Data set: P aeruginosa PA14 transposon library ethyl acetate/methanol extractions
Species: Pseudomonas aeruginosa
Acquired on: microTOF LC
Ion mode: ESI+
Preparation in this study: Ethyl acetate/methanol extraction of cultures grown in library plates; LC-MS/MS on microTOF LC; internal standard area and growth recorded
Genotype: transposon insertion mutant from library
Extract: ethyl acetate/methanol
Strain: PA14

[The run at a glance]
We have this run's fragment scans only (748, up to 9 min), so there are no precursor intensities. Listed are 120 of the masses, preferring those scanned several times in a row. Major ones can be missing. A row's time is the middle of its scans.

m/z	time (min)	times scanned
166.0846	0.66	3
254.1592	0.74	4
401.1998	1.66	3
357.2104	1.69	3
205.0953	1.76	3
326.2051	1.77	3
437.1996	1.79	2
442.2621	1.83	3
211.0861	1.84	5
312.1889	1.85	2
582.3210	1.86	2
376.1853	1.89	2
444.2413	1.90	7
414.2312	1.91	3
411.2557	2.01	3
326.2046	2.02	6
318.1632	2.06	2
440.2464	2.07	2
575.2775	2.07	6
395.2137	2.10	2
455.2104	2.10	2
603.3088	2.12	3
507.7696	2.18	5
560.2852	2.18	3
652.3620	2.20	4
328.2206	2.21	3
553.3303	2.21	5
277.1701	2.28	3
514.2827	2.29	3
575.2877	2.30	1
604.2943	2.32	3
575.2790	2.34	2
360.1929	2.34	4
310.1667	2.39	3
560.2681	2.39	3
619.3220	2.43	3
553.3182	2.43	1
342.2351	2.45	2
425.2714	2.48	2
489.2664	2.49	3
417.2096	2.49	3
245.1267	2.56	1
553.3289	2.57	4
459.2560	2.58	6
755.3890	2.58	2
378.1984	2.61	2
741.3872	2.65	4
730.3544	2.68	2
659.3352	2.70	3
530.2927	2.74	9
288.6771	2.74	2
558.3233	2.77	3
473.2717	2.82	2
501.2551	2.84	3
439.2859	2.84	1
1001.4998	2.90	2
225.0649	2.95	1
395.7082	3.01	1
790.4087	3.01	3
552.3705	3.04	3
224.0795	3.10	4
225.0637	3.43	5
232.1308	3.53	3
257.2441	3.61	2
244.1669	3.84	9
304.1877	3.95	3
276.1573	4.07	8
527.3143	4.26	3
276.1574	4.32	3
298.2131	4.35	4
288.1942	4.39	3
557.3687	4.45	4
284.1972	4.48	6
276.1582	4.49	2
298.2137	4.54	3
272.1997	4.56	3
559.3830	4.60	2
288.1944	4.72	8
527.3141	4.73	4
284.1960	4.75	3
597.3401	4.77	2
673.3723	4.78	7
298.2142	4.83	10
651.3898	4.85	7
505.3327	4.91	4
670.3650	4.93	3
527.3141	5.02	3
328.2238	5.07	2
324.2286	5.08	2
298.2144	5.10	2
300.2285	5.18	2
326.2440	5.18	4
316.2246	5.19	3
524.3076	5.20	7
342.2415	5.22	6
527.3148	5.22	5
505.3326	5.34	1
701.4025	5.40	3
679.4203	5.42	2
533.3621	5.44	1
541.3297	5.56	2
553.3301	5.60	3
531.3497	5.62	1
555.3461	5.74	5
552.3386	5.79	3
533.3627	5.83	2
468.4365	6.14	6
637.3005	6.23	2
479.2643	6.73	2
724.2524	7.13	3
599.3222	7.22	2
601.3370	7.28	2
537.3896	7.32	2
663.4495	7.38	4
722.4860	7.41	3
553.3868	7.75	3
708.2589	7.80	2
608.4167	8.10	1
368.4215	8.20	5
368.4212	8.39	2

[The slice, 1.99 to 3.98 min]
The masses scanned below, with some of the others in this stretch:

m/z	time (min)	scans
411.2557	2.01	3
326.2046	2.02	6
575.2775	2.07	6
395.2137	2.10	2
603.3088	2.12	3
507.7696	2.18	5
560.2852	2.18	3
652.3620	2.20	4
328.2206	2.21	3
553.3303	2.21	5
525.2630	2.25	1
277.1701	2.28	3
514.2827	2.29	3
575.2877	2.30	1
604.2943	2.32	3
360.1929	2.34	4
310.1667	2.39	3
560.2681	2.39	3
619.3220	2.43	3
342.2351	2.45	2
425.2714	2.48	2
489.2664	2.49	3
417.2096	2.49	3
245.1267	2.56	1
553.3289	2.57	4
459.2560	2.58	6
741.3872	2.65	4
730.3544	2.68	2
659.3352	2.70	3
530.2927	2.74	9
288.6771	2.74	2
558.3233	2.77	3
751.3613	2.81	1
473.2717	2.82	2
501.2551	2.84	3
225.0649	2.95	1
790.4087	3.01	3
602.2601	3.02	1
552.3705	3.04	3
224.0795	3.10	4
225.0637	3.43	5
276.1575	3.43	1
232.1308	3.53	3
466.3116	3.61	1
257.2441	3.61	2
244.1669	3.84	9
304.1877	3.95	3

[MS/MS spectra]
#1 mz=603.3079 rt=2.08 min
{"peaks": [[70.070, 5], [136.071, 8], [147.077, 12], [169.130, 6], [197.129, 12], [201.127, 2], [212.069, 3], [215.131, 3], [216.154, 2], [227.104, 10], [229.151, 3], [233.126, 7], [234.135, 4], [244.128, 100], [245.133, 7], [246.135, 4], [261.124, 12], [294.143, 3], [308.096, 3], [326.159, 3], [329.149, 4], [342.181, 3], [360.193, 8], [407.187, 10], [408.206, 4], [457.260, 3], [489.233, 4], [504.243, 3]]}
[M+H]+ of C29H42N6O8; probably CC(C)C(N)C(=O)N1CCCC1C(=O)NC(Cc1ccc(O)cc1)C(=O)N1CCCC1C(=O)NC(CCC(N)=O)C(=O)O or a near isomer.
Peak formulas, by exact mass: 489.233 C24H33N4O7+; 261.124 C14H17N2O3+; 244.128 C10H18N3O4+; 197.129 C10H17N2O2+; 147.077 C5H11N2O3+; 136.071 C3H10N3O3+

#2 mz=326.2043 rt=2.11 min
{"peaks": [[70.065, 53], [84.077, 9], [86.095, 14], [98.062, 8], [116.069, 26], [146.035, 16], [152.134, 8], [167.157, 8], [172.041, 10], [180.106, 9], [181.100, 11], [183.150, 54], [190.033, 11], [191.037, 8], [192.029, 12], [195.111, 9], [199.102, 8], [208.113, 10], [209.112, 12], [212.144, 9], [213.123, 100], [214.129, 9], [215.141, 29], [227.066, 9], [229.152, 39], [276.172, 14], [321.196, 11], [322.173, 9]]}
Tentative composition C16H28N3O4+.
Peak formulas, by exact mass: 276.172 C15H22N3O2+; 229.152 C11H21N2O3+ (C5H7NO lost); 213.123 C10H17N2O3+; 212.144 C15H18N+; 208.113 C15H14N+; 195.111 C10H15N2O2+; 183.150 C10H19N2O+; 181.100 C14H13+; 172.041 C10H6NO2+; 146.035 C7H4N3O+; 116.069 C5H10NO2+; 86.095 C5H12N+; 70.065 C4H8N+
Chance of each structure for C16H27N3O4 [M+H]+: Ile-Pro-Pro, CCC(C)C(N)C(=O)N1CCCC1C(=O)N1CCCC1C(=O)O (0.32); Leu-Pro-Pro, CC(C)CC(N)C(=O)N1CCCC1C(=O)N1CCCC1C(=O)O (0.14); Pro-Ile-Pro, CCC(C)C(NC(=O)C1CCCN1)C(=O)N1CCCC1C(=O)O (0.04); something else (0.50)

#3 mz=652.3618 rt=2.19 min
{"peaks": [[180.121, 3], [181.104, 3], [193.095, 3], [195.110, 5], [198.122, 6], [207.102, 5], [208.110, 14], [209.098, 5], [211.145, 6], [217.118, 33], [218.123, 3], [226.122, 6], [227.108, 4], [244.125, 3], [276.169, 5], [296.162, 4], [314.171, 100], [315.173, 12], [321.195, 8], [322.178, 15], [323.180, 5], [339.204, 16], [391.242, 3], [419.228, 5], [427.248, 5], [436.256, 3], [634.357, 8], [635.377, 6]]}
C30H50N7O9+; most likely C30H49N7O9 as [M+H]+. No structure assigned.
Peak formulas, by exact mass: 634.357 C30H48N7O8+ (H2O lost); 226.122 C15H16NO+; 211.145 C11H19N2O2+; 207.102 C12H15O3+
Chance of each structure for C30H49N7O9 [M+H]+: CC(C)CC(NC(=O)C1CCCN1C(=O)C(N)CCC(N)=O)C(=O)N1CCCC1C(=O)N1CCCC1C(=O)NC(C(=O)O)C(C)O (in silico) (0.13); something else (0.87)

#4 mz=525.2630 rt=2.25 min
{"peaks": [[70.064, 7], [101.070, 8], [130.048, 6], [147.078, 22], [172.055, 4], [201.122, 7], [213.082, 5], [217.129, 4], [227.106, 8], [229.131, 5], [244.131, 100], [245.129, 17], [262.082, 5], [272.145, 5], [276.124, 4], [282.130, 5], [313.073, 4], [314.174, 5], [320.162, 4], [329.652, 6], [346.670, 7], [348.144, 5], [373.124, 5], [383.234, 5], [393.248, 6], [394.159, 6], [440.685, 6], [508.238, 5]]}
Tentative composition C23H37N6O8+. This scan alone may not settle the call.
Peak formulas, by exact mass: 508.238 C23H34N5O8+ (NH3 lost); 394.159 C18H24N3O7+; 262.082 C12H12N3O4+; 245.129 C14H17N2O2+; 217.129 C8H17N4O3+; 213.082 C4H13N4O6+; 201.122 C9H17N2O3+; 101.070 C4H9N2O+; 70.064 C4H8N+

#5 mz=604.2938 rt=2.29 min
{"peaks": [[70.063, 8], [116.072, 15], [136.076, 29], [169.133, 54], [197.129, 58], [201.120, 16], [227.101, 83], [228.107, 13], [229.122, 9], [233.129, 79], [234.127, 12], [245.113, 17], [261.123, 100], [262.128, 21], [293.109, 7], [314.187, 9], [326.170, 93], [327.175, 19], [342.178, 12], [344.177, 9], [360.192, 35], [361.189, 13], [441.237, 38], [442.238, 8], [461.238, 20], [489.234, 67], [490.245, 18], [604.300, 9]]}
[M+H]+ of C29H41N5O9; probably beta-casochemotide-1, CC(C)C(NC(=O)C1CCCN1C(=O)C(N)Cc1ccc(O)cc1)C(=O)NC(CCC(=O)O)C(=O)N1CCCC1C(=O)O or a near isomer. Likely class: Polypeptides.
Peak formulas, by exact mass: 604.300 C29H42N5O9+ (precursor); 489.234 C24H33N4O7+; 344.177 C10H26N5O8+; 261.123 C14H17N2O3+; 245.113 C10H17N2O5+; 234.127 C17H16N+; 233.129 C13H17N2O2+; 229.122 C15H17O2+; 197.129 C10H17N2O2+; 169.133 C9H17N2O+; 136.076 C8H10NO+; 116.072 C5H10NO2+

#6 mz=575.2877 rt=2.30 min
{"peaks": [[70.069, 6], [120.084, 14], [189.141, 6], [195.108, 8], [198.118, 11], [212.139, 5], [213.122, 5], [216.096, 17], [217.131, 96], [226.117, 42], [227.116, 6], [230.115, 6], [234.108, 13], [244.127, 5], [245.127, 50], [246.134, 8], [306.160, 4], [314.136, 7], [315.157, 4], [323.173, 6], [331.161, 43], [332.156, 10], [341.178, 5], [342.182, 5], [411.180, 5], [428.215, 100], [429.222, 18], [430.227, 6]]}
[M+H]+ of C27H38N6O8; probably NC(=O)CCC(NC(=O)C1CCCN1C(=O)C1CCCN1C(=O)C(N)Cc1ccccc1)C(=O)NC(CO)C(=O)O or a near isomer.
Peak formulas, by exact mass: 332.156 C12H22N5O6+; 306.160 C19H20N3O+; 234.108 C8H16N3O5+; 212.139 C10H18N3O2+; 195.108 C5H15N4O4+

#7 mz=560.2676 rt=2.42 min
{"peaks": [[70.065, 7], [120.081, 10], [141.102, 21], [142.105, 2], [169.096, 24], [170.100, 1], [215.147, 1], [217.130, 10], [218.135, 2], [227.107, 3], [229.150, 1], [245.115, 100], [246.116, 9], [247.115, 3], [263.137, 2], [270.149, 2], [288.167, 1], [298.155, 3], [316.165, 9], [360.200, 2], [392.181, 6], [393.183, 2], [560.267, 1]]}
[M+H]+ of C27H37N5O8; probably CC(N)C(=O)N1CCCC1C(=O)NC(Cc1ccccc1)C(=O)N1CCCC1C(=O)NC(CCC(=O)O)C(=O)O or a near isomer. Likely class: Polypeptides.
Peak formulas, by exact mass: 560.267 C27H38N5O8+ (precursor); 217.130 C8H17N4O3+; 141.102 C7H13N2O+; 120.081 C8H10N+; 70.065 C4H8N+

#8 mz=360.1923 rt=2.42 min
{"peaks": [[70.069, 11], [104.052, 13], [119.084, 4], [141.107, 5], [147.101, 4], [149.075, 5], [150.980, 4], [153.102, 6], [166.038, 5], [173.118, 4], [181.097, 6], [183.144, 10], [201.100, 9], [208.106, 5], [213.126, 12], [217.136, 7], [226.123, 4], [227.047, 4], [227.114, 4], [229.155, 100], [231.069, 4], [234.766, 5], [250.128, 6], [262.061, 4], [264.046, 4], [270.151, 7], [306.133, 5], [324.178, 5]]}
Tentative composition C16H30N3O4S+.
Peak formulas, by exact mass: 324.178 C16H26N3O2S+ (2 H2O lost); 250.128 C14H20NOS+; 231.069 C10H15O4S+; 229.155 C11H21N2O3+; 217.136 C10H21N2OS+; 208.106 C10H14N3O2+; 181.097 C9H13N2O2+; 153.102 C8H13N2O+; 149.075 C5H13N2OS+; 104.052 C4H10NS+
Chance of each structure for C16H29N3O4S [M+H]+: Met-Pro-Ile, CCC(C)C(NC(=O)C1CCCN1C(=O)C(N)CCSC)C(=O)O (0.39); Met-Pro-Leu, CSCCC(N)C(=O)N1CCCC1C(=O)NC(CC(C)C)C(=O)O (0.04); something else (0.57)

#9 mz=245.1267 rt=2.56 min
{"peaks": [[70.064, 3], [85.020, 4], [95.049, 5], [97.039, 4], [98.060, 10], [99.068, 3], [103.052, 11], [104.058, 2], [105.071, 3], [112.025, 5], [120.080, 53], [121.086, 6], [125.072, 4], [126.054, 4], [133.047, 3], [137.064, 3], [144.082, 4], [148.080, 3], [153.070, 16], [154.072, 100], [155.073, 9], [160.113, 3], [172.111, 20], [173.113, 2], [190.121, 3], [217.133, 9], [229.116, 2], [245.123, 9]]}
[M+H]+ of C14H16N2O2; probably cyclo(L-Phe-D-Pro), O=C1NC(Cc2ccccc2)C(=O)N2CCCC12 or a near isomer. Likely class: Carboxylic acids and derivatives.
Peak formulas, by exact mass: 217.133 C13H17N2O+ (CO lost); 172.111 C12H14N+ (C2H3NO2 lost); 153.070 C12H9+ (C2H8N2O2 lost); 120.080 C8H10N+; 103.052 C3H7N2O2+; 98.060 C5H8NO+; 95.049 C6H7O+

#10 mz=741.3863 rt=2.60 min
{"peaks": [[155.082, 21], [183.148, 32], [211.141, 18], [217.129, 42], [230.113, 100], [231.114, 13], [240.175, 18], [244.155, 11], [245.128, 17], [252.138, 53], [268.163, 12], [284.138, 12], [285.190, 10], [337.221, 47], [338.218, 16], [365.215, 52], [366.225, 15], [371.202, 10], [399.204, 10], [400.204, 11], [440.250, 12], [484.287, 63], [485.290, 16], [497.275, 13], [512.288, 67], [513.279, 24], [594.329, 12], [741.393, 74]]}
Tentatively CCC(C)C(NC(=O)C1CCCN1C(=O)CNC(=O)C1CCCN1C(=O)C(N)Cc1ccccc1)C(=O)N1CCCC1C(=O)NC(CC(N)=O)C(=O)O or a related isomer (C36H52N8O9, [M+H]+).
Peak formulas, by exact mass: 741.393 C36H53N8O9+ (precursor); 252.138 C17H18NO+; 217.129 C8H17N4O3+; 183.148 C10H19N2O+; 155.082 C7H11N2O2+

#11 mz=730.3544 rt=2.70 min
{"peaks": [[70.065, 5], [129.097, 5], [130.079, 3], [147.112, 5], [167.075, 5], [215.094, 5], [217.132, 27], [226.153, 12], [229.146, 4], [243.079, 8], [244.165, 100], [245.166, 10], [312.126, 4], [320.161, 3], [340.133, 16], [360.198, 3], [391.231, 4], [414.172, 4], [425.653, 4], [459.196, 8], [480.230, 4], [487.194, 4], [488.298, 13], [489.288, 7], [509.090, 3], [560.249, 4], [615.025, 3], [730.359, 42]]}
C35H52N7O8S+; most likely C35H51N7O8S as [M+H]+. No structure assigned. Likely class: Carboxylic acids and derivatives.
Peak formulas, by exact mass: 730.359 C35H52N7O8S+ (precursor); 244.165 C11H22N3O3+; 217.132 C13H17N2O+; 167.075 C6H15O3S+; 147.112 C6H15N2O2+; 70.065 C4H8N+

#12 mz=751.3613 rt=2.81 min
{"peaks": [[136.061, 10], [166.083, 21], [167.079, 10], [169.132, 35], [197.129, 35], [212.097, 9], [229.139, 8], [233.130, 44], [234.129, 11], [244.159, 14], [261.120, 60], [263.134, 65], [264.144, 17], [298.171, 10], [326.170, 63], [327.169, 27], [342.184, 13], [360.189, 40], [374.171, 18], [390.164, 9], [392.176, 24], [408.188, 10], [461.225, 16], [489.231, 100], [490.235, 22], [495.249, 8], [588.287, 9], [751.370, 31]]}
Tentative composition C38H51N6O10+. This scan alone may not settle the call.
Peak formulas, by exact mass: 751.370 C38H51N6O10+ (precursor); 298.171 C9H24N5O6+; 263.134 C9H19N4O5+; 261.120 C9H17N4O5+; 234.129 C17H16N+; 233.130 C13H17N2O2+; 229.139 C8H17N6O2+; 197.129 C10H17N2O2+; 169.132 C9H17N2O+; 166.083 C4H12N3O4+
Chance of each structure for C38H50N6O10 [M+H]+: CC(C)C(NC(=O)C1CCCN1C(=O)C(N)Cc1ccc(O)cc1)C(=O)NC(CCC(=O)O)C(=O)N1CCCC1C(=O)NC(Cc1ccccc1)C(=O)O (0.35); something else (0.65)

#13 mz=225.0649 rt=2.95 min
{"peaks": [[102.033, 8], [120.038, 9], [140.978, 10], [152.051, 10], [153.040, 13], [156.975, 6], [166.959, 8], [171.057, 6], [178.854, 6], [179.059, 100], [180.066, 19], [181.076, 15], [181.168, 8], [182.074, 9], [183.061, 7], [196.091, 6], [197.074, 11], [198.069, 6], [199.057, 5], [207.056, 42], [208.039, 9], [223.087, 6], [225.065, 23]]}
Tentatively phenazine-1-carboxylic acid, O=C(O)c1cccc2nc3ccccc3nc12 (C13H8N2O2, [M+H]+).
Peak formulas, by exact mass: 225.065 C13H9N2O2+ (precursor); 207.056 C13H7N2O+ (H2O lost); 181.076 C12H9N2+ (CO2 lost); 179.059 C12H7N2+ (CH2O2 lost); 171.057 C10H7N2O+ (C3H2O lost); 152.051 C11H6N+ (C2H3NO2 lost); 102.033 C7H4N+
Chance of each structure for C13H8N2O2 [M+H]+: phenazine-1-carboxylic acid, O=C(O)c1cccc2nc3ccccc3nc12 (0.61); something else (0.39)

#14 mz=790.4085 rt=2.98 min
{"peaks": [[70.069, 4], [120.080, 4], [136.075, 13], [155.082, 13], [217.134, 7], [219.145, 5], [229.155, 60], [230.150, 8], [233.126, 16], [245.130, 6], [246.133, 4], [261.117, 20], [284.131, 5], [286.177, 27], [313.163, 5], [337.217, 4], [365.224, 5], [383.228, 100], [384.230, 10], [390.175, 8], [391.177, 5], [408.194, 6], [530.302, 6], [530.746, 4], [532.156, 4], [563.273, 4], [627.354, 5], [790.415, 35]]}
Tentatively CCC(C)C(NC(=O)C1CCCN1C(=O)CNC(=O)C1CCCN1C(=O)C(Cc1ccccc1)NC(=O)C1CCCN1C(=O)C(N)Cc1ccc(O)cc1)C(=O)O or a related isomer (C41H55N7O9, [M+H]+).
Peak formulas, by exact mass: 790.415 C41H56N7O9+ (precursor); 230.150 C10H20N3O3+; 229.155 C11H21N2O3+; 219.145 C8H19N4O3+; 217.134 C13H17N2O+; 155.082 C7H11N2O2+; 136.075 C8H10NO+

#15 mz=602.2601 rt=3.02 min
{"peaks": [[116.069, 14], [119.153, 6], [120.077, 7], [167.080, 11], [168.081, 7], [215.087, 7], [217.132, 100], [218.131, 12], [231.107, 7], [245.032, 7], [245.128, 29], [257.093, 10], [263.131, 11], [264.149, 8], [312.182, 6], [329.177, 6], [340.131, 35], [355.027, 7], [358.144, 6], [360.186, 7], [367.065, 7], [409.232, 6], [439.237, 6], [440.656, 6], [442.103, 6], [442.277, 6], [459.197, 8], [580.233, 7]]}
Tentative composition C29H40N5O7S+. This scan alone may not settle the call.
Peak formulas, by exact mass: 442.103 C21H20N3O6S+; 245.128 C14H17N2O2+; 218.131 C9H20N3OS+; 217.132 C13H17N2O+; 120.077 C3H10N3O2+
Chance of each structure for C29H39N5O7S [M+H]+: CSCCC(NC(=O)C1CCC(=O)N1)C(=O)N1CCCC1C(=O)NC(Cc1ccccc1)C(=O)N1CCCC1C(=O)O (in silico) (0.12); something else (0.88)

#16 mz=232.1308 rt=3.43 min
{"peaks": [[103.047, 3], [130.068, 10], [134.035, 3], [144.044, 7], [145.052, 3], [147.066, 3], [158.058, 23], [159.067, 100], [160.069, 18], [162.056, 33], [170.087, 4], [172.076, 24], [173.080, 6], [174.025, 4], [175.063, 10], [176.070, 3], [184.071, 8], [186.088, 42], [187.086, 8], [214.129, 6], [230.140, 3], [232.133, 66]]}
Tentatively 1-hydroxy-2-pentylquinolin-4-one, CCCCCc1cc(=O)c2ccccc2n1O (C14H17NO2, [M+H]+).
Peak formulas, by exact mass: 232.133 C14H18NO2+ (precursor); 172.076 C11H10NO+ (C3H8O lost); 162.056 C9H8NO2+ (C5H10 lost); 144.044 C9H6NO+ (C5H12O lost)
Chance of each structure for C14H17NO2 [M+H]+: 1-hydroxy-2-pentylquinolin-4-one, CCCCCc1cc(=O)c2ccccc2n1O (0.58); something else (0.42)

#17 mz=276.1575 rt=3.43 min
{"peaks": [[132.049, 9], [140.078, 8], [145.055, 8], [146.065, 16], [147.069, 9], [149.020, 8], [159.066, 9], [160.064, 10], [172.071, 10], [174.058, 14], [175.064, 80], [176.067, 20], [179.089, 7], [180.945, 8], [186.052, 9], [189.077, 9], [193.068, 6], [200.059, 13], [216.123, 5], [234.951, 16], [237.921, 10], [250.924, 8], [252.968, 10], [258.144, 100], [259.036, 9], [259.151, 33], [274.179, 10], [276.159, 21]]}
Tentative composition C16H22NO3+. This scan alone may not settle the call.

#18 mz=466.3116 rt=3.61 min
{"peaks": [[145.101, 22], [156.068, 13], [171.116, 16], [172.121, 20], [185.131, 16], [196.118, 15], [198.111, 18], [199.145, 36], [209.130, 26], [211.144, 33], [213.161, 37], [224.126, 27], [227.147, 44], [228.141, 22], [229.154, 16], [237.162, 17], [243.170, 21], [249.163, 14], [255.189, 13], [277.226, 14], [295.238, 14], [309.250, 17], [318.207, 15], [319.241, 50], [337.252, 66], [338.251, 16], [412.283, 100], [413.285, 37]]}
Tentative composition C26H44NO6+.
Peak formulas, by exact mass: 412.283 C26H38NO3+ (3 H2O lost); 337.252 C24H33O+; 319.241 C24H31+; 318.207 C19H28NO3+; 249.163 C19H21+; 237.162 C18H21+; 224.126 C12H18NO3+; 209.130 C16H17+; 198.111 C10H16NO3+; 196.118 C7H18NO5+; 185.131 C14H17+; 171.116 C13H15+; 145.101 C11H13+

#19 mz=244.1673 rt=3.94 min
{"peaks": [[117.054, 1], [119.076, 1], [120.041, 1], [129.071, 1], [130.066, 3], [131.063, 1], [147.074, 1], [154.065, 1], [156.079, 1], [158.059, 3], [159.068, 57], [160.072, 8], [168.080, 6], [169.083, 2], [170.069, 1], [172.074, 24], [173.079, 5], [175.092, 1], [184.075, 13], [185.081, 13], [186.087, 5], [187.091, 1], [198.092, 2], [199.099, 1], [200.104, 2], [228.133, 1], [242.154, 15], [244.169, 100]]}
[M+H]+ of C16H21NO, probably HHQ, CCCCCCCc1cc(=O)c2ccccc2[nH]1.
Peak formulas, by exact mass: 244.169 C16H22NO+ (precursor); 172.074 C11H10NO+ from *CCc1cc(=O)c2ccccc2[nH]1; 158.059 C10H8NO+ from *Cc1cc(=O)c2ccccc2[nH]1; 130.066 C9H8N+
Chance of each structure for C16H21NO [M+H]+: HHQ, CCCCCCCc1cc(=O)c2ccccc2[nH]1 (0.86); something else (0.14)

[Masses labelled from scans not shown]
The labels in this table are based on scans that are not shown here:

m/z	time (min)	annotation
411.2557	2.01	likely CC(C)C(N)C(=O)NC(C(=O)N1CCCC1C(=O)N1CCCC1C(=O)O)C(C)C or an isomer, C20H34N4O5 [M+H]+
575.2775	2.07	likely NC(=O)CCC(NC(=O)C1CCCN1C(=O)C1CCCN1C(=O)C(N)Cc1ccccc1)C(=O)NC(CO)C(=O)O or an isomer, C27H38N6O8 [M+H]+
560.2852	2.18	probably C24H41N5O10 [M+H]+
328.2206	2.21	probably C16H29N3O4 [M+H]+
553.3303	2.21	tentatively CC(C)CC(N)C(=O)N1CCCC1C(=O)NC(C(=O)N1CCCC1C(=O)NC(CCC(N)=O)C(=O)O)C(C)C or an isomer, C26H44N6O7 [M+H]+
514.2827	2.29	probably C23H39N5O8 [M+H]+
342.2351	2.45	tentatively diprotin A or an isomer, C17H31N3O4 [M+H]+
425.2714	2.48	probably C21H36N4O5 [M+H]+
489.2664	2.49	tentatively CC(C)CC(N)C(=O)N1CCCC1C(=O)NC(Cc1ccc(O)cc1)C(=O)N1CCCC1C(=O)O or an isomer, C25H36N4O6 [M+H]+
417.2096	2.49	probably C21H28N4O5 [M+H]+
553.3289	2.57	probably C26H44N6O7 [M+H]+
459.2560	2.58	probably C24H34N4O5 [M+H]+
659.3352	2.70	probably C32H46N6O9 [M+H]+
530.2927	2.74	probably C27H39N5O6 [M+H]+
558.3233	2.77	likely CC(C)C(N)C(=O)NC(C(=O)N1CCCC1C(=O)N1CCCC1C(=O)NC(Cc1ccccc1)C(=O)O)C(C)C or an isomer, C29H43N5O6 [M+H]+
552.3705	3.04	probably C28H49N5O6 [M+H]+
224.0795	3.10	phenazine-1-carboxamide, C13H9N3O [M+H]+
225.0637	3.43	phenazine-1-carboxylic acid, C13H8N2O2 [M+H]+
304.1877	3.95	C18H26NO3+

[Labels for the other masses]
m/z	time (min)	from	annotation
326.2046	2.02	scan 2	tentatively C16H28N3O4+
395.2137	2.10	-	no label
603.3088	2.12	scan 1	likely CC(C)C(N)C(=O)N1CCCC1C(=O)NC(Cc1ccc(O)cc1)C(=O)N1CCCC1C(=O)NC(CCC(N)=O)C(=O)O or an isomer, C29H42N6O8 [M+H]+
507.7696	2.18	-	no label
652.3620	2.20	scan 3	probably C30H49N7O9 [M+H]+
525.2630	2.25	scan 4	tentatively C23H37N6O8+
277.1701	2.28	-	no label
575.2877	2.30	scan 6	likely NC(=O)CCC(NC(=O)C1CCCN1C(=O)C1CCCN1C(=O)C(N)Cc1ccccc1)C(=O)NC(CO)C(=O)O or an isomer, C27H38N6O8 [M+H]+
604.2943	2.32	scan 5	likely beta-casochemotide-1 or an isomer, C29H41N5O9 [M+H]+
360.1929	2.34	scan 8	tentatively C16H30N3O4S+
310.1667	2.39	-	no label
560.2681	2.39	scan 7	likely CC(N)C(=O)N1CCCC1C(=O)NC(Cc1ccccc1)C(=O)N1CCCC1C(=O)NC(CCC(=O)O)C(=O)O or an isomer, C27H37N5O8 [M+H]+
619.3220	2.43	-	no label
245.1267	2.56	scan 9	likely cyclo(L-Phe-D-Pro) or an isomer, C14H16N2O2 [M+H]+
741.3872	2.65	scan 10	tentatively CCC(C)C(NC(=O)C1CCCN1C(=O)CNC(=O)C1CCCN1C(=O)C(N)Cc1ccccc1)C(=O)N1CCCC1C(=O)NC(CC(N)=O)C(=O)O or an isomer, C36H52N8O9 [M+H]+
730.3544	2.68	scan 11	probably C35H51N7O8S [M+H]+
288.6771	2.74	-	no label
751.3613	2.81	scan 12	tentatively C38H51N6O10+
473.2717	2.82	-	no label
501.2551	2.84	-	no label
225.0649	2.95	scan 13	tentatively phenazine-1-carboxylic acid, C13H8N2O2 [M+H]+
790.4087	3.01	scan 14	tentatively CCC(C)C(NC(=O)C1CCCN1C(=O)CNC(=O)C1CCCN1C(=O)C(Cc1ccccc1)NC(=O)C1CCCN1C(=O)C(N)Cc1ccc(O)cc1)C(=O)O or an isomer, C41H55N7O9 [M+H]+
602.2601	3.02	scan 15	tentatively C29H40N5O7S+
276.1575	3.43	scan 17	tentatively C16H22NO3+
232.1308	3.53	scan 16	tentatively 1-hydroxy-2-pentylquinolin-4-one, C14H17NO2 [M+H]+
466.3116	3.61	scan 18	tentatively C26H44NO6+
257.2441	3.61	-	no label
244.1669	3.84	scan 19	likely HHQ, C16H21NO [M+H]+